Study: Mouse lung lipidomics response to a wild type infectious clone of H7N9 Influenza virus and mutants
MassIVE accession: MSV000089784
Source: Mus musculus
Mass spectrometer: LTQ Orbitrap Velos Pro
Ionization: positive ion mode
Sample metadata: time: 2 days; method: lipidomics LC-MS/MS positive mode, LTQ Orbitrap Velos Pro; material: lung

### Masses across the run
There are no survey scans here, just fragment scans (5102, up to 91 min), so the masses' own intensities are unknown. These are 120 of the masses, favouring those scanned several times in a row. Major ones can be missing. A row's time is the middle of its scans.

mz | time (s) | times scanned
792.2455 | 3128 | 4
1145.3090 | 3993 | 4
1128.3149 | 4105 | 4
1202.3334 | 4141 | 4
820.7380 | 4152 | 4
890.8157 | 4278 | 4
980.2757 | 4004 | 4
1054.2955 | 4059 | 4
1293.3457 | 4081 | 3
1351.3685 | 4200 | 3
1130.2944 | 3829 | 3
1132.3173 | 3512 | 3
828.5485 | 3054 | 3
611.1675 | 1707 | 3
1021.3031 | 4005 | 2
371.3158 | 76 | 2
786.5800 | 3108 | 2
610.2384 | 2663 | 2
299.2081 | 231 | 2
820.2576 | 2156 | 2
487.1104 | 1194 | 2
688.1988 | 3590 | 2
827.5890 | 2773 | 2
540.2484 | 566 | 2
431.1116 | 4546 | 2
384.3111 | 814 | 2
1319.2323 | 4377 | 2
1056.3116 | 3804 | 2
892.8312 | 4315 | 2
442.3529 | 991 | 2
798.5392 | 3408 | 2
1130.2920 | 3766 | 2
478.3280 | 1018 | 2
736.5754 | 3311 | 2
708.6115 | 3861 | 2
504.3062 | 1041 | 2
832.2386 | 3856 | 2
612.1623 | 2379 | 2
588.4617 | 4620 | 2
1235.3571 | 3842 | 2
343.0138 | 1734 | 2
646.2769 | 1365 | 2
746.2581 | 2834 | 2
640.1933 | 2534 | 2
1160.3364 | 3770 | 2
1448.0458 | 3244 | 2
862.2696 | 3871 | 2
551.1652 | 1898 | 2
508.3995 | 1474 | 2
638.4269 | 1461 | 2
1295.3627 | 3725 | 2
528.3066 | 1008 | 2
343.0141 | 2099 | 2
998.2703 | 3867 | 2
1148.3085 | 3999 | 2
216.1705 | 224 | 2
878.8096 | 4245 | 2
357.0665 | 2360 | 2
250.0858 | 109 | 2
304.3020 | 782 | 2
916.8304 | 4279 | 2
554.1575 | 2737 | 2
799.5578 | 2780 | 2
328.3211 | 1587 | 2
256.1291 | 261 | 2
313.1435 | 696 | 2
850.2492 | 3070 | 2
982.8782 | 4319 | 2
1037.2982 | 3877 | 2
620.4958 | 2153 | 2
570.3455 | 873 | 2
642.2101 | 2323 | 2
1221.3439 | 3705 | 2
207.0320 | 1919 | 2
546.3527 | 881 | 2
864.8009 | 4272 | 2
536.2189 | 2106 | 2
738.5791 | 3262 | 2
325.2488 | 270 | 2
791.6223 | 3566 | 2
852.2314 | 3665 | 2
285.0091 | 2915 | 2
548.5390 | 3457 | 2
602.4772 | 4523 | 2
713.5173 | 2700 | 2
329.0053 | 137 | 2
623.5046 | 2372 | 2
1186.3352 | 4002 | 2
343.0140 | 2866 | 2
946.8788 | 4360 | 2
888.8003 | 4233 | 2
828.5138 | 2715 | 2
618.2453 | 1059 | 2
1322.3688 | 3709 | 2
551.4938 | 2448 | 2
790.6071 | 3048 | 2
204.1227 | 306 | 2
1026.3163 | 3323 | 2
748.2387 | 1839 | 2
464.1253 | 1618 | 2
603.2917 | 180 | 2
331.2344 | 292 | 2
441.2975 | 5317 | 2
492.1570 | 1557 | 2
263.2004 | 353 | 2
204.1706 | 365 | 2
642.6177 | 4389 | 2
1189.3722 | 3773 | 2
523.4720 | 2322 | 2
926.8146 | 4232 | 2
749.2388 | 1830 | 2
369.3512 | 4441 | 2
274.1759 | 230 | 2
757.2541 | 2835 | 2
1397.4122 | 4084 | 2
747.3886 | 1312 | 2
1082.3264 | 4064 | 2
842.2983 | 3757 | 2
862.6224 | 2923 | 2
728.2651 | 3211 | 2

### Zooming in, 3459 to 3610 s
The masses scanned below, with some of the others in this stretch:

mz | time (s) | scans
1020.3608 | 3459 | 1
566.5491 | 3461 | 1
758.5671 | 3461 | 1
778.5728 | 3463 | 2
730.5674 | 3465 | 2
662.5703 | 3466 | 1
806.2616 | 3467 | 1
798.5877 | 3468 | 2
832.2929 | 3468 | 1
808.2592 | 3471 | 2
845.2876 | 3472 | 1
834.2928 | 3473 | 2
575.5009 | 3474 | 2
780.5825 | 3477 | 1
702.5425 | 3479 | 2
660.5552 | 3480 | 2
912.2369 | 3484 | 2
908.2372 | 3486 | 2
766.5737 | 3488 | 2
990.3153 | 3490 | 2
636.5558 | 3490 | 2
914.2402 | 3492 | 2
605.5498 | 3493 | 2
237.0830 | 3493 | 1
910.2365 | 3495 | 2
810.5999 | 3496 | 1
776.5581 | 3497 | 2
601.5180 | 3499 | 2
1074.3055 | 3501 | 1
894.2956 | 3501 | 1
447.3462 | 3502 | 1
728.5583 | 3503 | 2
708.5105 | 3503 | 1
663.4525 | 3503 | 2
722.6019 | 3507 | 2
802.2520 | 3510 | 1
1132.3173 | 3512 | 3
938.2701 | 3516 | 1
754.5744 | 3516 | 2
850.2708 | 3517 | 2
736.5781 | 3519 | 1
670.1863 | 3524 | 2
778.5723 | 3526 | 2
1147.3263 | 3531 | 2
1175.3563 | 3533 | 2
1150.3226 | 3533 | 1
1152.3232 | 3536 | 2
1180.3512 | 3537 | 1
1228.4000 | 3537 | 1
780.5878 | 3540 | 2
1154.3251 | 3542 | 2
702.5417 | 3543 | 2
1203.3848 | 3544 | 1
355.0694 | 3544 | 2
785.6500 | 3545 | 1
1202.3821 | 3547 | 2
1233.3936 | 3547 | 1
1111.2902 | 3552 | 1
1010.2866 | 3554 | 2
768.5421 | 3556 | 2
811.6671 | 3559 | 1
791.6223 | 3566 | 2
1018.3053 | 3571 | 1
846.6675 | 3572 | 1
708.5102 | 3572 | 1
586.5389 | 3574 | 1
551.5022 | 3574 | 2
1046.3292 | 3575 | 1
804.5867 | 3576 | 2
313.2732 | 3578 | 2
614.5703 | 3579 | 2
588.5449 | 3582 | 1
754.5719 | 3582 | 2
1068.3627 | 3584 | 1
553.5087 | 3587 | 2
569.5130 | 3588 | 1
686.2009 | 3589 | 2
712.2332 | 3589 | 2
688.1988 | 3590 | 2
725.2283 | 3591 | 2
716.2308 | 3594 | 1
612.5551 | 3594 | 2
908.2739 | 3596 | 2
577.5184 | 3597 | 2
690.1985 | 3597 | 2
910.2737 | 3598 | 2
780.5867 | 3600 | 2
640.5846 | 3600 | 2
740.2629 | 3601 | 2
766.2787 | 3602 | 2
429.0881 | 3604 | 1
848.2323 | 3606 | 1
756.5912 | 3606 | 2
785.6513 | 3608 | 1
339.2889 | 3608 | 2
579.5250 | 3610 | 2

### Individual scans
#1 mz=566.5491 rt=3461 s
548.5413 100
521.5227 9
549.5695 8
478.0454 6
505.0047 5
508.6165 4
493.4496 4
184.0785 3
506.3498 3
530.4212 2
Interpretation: Ion formula C36H72NO3+; adduct and structure open.
Peak formulas, by exact mass:
- 548.5413 C36H70NO2+ (loss of H2O)

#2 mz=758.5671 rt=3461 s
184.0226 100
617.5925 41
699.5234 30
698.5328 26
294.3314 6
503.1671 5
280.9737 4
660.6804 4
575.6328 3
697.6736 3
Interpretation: Best ion formula, uncertain: C42H81NO8P+. This scan alone may not settle the call.

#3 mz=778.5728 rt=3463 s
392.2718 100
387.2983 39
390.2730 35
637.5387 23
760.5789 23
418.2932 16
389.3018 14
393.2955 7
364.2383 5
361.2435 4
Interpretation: Best ion formula, uncertain: C45H81NO7P+.

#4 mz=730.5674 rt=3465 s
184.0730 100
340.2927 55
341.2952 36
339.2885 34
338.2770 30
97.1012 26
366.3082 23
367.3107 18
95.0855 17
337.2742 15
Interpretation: Small ions: 97.1012 C7H13+, 95.0855 C7H11+.

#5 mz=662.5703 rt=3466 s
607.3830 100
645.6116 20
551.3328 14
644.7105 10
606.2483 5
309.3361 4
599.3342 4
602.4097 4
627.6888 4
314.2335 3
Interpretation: Best ion formula, uncertain: C41H76NO5+. Some main peaks are unassigned, so the spectrum may be mixed.

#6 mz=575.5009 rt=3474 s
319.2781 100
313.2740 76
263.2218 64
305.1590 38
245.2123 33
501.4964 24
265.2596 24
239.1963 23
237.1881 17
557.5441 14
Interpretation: Ion formula C37H67O4+; adduct and structure open. This scan alone may not settle the call.

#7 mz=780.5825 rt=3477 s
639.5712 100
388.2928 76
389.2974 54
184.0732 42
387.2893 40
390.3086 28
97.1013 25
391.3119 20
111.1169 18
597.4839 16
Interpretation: Small ions: 111.1169 C8H15+, 97.1013 C7H13+.

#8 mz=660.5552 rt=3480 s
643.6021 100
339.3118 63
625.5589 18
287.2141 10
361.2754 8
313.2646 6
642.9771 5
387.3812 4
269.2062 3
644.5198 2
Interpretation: Ion formula C41H74NO5+; adduct and structure open. This scan alone may not settle the call. Some main peaks are unassigned, so the spectrum may be mixed.

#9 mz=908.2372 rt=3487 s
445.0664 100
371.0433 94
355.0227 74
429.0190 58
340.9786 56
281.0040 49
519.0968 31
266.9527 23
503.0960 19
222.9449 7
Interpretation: Likely siloxane background ion. This scan alone may not settle the call.

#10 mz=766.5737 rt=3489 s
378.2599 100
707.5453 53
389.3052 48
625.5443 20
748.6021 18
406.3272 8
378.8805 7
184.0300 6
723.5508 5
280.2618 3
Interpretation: Best ion formula, uncertain: C44H81NO7P+.

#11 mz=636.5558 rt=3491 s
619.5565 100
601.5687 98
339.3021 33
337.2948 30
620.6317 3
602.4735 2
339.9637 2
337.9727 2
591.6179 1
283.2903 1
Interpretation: Likely inorganic or metal-containing ion.

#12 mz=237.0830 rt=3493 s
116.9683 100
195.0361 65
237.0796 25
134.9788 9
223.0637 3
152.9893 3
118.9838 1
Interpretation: Likely inorganic or metal-containing ion.

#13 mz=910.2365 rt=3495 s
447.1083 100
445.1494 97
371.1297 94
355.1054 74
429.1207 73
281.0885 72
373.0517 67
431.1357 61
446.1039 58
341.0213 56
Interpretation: Likely siloxane background ion. This scan alone may not settle the call.

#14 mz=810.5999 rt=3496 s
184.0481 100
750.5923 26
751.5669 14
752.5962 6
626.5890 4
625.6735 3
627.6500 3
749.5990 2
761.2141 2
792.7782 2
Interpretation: Best ion formula, uncertain: C46H85NO8P+. This scan alone may not settle the call.

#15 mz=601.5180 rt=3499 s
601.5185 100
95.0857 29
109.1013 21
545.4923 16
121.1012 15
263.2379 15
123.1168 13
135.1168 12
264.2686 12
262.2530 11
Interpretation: Likely formula C39H70O5 ([M+H-H2O]+, ion C39H69O4+).
Peak formulas, by exact mass:
- 95.0857 C7H11+
- 109.1013 C8H13+
- 121.1012 C9H13+
- 123.1168 C9H15+
- 135.1168 C10H15+
- 263.2379 C18H31O+
- 545.4923 C36H65O3+ (loss of C3H4O)
- 601.5185 precursor

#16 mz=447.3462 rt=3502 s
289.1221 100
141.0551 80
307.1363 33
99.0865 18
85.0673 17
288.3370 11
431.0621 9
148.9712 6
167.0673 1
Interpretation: Likely formula C28H46O4 ([M+H]+, ion C28H47O4+). Some main peaks are unassigned, so the spectrum may be mixed.

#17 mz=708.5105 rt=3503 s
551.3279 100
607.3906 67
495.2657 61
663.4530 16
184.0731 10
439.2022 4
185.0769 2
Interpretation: Candidate ion formulas, none certain: C44H71NO4P+ 0.13. Precursor loses C2H7N to 663.4530.

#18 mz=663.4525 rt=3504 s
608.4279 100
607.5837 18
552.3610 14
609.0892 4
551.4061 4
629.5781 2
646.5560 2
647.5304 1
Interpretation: Ion formula C42H64O4P+; adduct and structure open. This scan alone may not settle the call.

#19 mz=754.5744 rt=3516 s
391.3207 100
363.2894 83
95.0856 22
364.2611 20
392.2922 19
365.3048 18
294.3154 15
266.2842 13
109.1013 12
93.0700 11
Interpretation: Ion formula C43H81NO7P+; adduct and structure open. Class: Glycerophospholipids.
Peak formulas, by exact mass:
- 93.0700 C7H9+
- 95.0856 C7H11+
- 109.1013 C8H13+
- 266.2842 C18H36N+
- 294.3154 C20H40N+
- 363.2894 C23H39O3+
- 364.2611 C18H39NO4P+
- 365.3048 C23H41O3+
- 391.3207 C25H43O3+
- 392.2922 C20H43NO4P+

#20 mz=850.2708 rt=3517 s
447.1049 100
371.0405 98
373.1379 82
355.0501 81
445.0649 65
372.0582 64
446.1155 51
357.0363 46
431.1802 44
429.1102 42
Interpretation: Likely siloxane background ion. This scan alone may not settle the call.

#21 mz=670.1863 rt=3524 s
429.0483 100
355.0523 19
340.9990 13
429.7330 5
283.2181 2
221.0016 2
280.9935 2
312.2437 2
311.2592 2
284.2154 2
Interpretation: Likely siloxane background ion. This scan alone may not settle the call.

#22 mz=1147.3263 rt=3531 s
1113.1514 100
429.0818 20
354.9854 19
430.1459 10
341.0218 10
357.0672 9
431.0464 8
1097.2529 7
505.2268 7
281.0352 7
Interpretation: Best ion formula, uncertain: C54H60NaO26+. Some main peaks are unassigned, so the spectrum may be mixed.

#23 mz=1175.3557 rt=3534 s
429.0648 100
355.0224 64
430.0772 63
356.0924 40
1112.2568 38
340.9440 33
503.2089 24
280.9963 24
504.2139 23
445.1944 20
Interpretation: Best ion formula, uncertain: C56H64NaO26+.
Peak formulas, by exact mass:
- 503.2089 C21H36NaO12+

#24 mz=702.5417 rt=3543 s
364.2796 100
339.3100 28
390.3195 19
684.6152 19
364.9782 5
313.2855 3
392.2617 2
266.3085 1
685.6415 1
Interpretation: Ion formula C39H77NO7P+; adduct and structure open. This scan alone may not settle the call.

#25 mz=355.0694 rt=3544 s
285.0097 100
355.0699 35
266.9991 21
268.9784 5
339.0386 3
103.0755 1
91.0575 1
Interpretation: Likely siloxane background ion.

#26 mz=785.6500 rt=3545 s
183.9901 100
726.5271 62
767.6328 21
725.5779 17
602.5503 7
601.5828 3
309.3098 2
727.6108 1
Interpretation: Best ion formula, uncertain: C45H90N2O6P+. This scan alone may not settle the call. Some main peaks are unassigned, so the spectrum may be mixed.

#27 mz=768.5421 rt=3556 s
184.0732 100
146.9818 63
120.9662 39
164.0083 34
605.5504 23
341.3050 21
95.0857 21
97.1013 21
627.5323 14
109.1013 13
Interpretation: Small ions: 109.1013 C8H13+, 97.1013 C7H13+, 95.0857 C7H11+.

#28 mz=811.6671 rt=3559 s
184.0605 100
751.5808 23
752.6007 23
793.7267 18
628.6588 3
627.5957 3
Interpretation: Best ion formula, uncertain: C47H92N2O6P+. This ion alone may not settle the call.

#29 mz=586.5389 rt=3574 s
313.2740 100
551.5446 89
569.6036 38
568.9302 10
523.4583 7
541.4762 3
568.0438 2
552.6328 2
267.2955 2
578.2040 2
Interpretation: Best ion formula, uncertain: C35H72NO5+.

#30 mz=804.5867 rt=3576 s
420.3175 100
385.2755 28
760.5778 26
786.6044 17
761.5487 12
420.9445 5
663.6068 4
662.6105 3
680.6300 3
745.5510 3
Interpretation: Ion formula C47H83NO7P+; adduct and structure open. This scan alone may not settle the call.

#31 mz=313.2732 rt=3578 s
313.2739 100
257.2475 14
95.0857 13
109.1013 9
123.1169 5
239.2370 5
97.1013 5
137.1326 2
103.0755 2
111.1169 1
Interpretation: Ion formula C19H37O3+; adduct and structure open. Class: Glycerolipids.
Peak formulas, by exact mass:
- 95.0857 C7H11+
- 97.1013 C7H13+
- 103.0755 C5H11O2+
- 109.1013 C8H13+
- 111.1169 C8H15+
- 123.1169 C9H15+
- 137.1326 C10H17+
- 239.2370 C16H31O+ (loss of C3H6O2)
- 257.2475 C16H33O2+ (loss of C3H4O)
- 313.2739 precursor

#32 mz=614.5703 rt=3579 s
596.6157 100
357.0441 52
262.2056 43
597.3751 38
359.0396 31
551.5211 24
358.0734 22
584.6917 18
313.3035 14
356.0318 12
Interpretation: Best ion formula, uncertain: C37H76NO5+. This scan alone may not settle the call. Some main peaks are unassigned, so the spectrum may be mixed.

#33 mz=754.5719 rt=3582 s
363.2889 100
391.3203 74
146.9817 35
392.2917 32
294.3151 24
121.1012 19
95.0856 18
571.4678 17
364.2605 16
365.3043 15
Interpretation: Ion formula C43H81NO7P+; adduct and structure open. Class: Glycerophospholipids.
Peak formulas, by exact mass:
- 95.0856 C7H11+
- 121.1012 C9H13+
- 294.3151 C20H40N+
- 363.2889 C23H39O3+
- 364.2605 C18H39NO4P+
- 365.3043 C23H41O3+
- 391.3203 C25H43O3+
- 392.2917 C20H43NO4P+

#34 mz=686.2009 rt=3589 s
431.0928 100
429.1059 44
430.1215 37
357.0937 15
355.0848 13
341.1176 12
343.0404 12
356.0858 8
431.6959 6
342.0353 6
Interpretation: Likely siloxane background ion. This scan alone may not settle the call.

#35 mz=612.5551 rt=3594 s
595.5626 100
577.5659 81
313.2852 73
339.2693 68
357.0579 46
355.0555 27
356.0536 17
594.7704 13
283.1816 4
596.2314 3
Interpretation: Best ion formula, uncertain: C37H74NO5+. Some main peaks are unassigned, so the spectrum may be mixed.

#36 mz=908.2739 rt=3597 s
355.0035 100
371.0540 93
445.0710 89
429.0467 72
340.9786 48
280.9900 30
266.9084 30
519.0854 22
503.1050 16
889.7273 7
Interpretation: Likely siloxane background ion. This scan alone may not settle the call.

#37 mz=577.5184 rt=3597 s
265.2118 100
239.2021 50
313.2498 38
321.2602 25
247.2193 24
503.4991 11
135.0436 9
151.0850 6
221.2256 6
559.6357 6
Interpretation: Ion formula C37H69O4+; adduct and structure open. This scan alone may not settle the call.

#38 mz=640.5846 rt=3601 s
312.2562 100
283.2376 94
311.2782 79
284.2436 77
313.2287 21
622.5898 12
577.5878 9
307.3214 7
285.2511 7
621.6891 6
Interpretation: Ion formula C39H78NO5+; adduct and structure open. This scan alone may not settle the call. Some main peaks are unassigned, so the spectrum may be mixed.

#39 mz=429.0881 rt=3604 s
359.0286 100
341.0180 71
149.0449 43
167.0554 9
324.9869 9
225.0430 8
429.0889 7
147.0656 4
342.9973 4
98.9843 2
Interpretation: Likely siloxane background ion.

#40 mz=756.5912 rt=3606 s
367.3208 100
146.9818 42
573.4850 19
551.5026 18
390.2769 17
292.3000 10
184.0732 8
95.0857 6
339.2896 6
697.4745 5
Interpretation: Ion formula C43H83NO7P+; adduct and structure open. Class: Glycerophospholipids.
Peak formulas, by exact mass:
- 95.0857 C7H11+
- 184.0732 C5H15NO4P+
- 292.3000 C20H38N+
- 339.2896 C21H39O3+
- 367.3208 C23H43O3+
- 390.2769 C20H41NO4P+
- 551.5026 C35H67O4+

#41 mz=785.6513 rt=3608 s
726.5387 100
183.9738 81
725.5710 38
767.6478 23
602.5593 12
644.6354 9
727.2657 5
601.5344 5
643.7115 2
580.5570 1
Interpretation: Best ion formula, uncertain: C45H90N2O6P+.

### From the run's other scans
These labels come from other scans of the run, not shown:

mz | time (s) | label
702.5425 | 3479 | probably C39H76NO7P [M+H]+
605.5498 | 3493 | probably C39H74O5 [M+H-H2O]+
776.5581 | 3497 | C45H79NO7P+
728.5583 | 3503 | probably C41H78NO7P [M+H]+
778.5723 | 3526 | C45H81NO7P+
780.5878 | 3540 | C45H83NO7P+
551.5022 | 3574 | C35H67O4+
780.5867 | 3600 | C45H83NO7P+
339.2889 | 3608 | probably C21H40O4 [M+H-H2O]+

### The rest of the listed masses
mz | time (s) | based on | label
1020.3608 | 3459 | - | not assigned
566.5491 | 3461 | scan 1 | C36H72NO3+
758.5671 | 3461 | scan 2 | tentatively C42H81NO8P+
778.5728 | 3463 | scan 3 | tentatively C45H81NO7P+
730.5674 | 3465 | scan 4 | not assigned
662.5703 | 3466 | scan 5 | tentatively C41H76NO5+ (the spectrum may be mixed)
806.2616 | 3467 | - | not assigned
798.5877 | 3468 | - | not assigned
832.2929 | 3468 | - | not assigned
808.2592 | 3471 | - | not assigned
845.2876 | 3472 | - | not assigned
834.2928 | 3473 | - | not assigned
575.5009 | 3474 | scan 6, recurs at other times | probably C37H67O4+ (perhaps background, or a peak's tail)
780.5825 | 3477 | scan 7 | not assigned
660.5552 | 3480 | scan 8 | probably C41H74NO5+ (the spectrum may be mixed)
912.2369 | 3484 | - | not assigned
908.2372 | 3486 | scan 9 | probably a siloxane background ion
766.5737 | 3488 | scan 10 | tentatively C44H81NO7P+
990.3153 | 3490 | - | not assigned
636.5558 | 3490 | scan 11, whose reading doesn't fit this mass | not assigned
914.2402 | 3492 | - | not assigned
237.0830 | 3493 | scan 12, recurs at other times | probably an inorganic or metal-containing ion (perhaps background, or a peak's tail)
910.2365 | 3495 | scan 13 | probably a siloxane background ion
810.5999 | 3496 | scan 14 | tentatively C46H85NO8P+
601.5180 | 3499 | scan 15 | probably C39H70O5 [M+H-H2O]+
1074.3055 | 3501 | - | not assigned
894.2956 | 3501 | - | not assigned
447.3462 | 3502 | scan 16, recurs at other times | probably C28H46O4 [M+H]+ (the spectrum may be mixed) (perhaps background, or a peak's tail)
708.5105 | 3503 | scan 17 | not assigned
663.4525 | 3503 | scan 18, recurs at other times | probably C42H64O4P+ (perhaps background, or a peak's tail)
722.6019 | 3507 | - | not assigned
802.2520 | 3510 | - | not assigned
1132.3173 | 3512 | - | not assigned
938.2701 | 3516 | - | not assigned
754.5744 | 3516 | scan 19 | C43H81NO7P+
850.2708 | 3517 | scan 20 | probably a siloxane background ion
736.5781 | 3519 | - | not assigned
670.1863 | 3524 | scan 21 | probably a siloxane background ion
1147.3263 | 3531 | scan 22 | tentatively C54H60NaO26+ (the spectrum may be mixed)
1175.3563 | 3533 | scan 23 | tentatively C56H64NaO26+
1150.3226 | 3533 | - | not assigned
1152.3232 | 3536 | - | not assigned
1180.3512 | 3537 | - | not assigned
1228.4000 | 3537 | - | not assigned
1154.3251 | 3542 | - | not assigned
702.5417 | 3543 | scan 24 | probably C39H77NO7P+
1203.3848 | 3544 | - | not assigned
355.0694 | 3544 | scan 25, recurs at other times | probably a siloxane background ion (perhaps background, or a peak's tail)
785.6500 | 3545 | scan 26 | tentatively C45H90N2O6P+ (the spectrum may be mixed)
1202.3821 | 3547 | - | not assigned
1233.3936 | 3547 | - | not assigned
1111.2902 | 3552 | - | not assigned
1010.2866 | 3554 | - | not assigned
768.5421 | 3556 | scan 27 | not assigned
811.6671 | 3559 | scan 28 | tentatively C47H92N2O6P+
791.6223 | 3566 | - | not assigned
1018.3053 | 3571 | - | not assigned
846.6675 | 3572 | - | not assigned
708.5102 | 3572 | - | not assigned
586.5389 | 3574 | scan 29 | tentatively C35H72NO5+
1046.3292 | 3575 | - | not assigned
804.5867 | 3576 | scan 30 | probably C47H83NO7P+
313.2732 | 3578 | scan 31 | C19H37O3+
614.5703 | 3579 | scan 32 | tentatively C37H76NO5+ (the spectrum may be mixed)
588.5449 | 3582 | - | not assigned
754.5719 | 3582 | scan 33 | C43H81NO7P+
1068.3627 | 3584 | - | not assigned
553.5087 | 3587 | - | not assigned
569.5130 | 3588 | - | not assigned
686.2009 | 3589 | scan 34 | probably a siloxane background ion
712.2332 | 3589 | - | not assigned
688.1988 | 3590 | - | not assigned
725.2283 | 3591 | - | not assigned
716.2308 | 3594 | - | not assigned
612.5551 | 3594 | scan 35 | tentatively C37H74NO5+ (the spectrum may be mixed)
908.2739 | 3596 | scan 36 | probably a siloxane background ion
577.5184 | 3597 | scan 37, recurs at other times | probably C37H69O4+ (perhaps background, or a peak's tail)
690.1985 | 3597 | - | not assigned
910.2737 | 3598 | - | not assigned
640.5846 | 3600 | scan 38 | probably C39H78NO5+ (the spectrum may be mixed)
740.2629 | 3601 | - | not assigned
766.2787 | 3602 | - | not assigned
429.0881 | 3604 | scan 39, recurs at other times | probably a siloxane background ion (perhaps background, or a peak's tail)
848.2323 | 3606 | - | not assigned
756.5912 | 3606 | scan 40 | C43H83NO7P+
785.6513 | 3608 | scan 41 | tentatively C45H90N2O6P+
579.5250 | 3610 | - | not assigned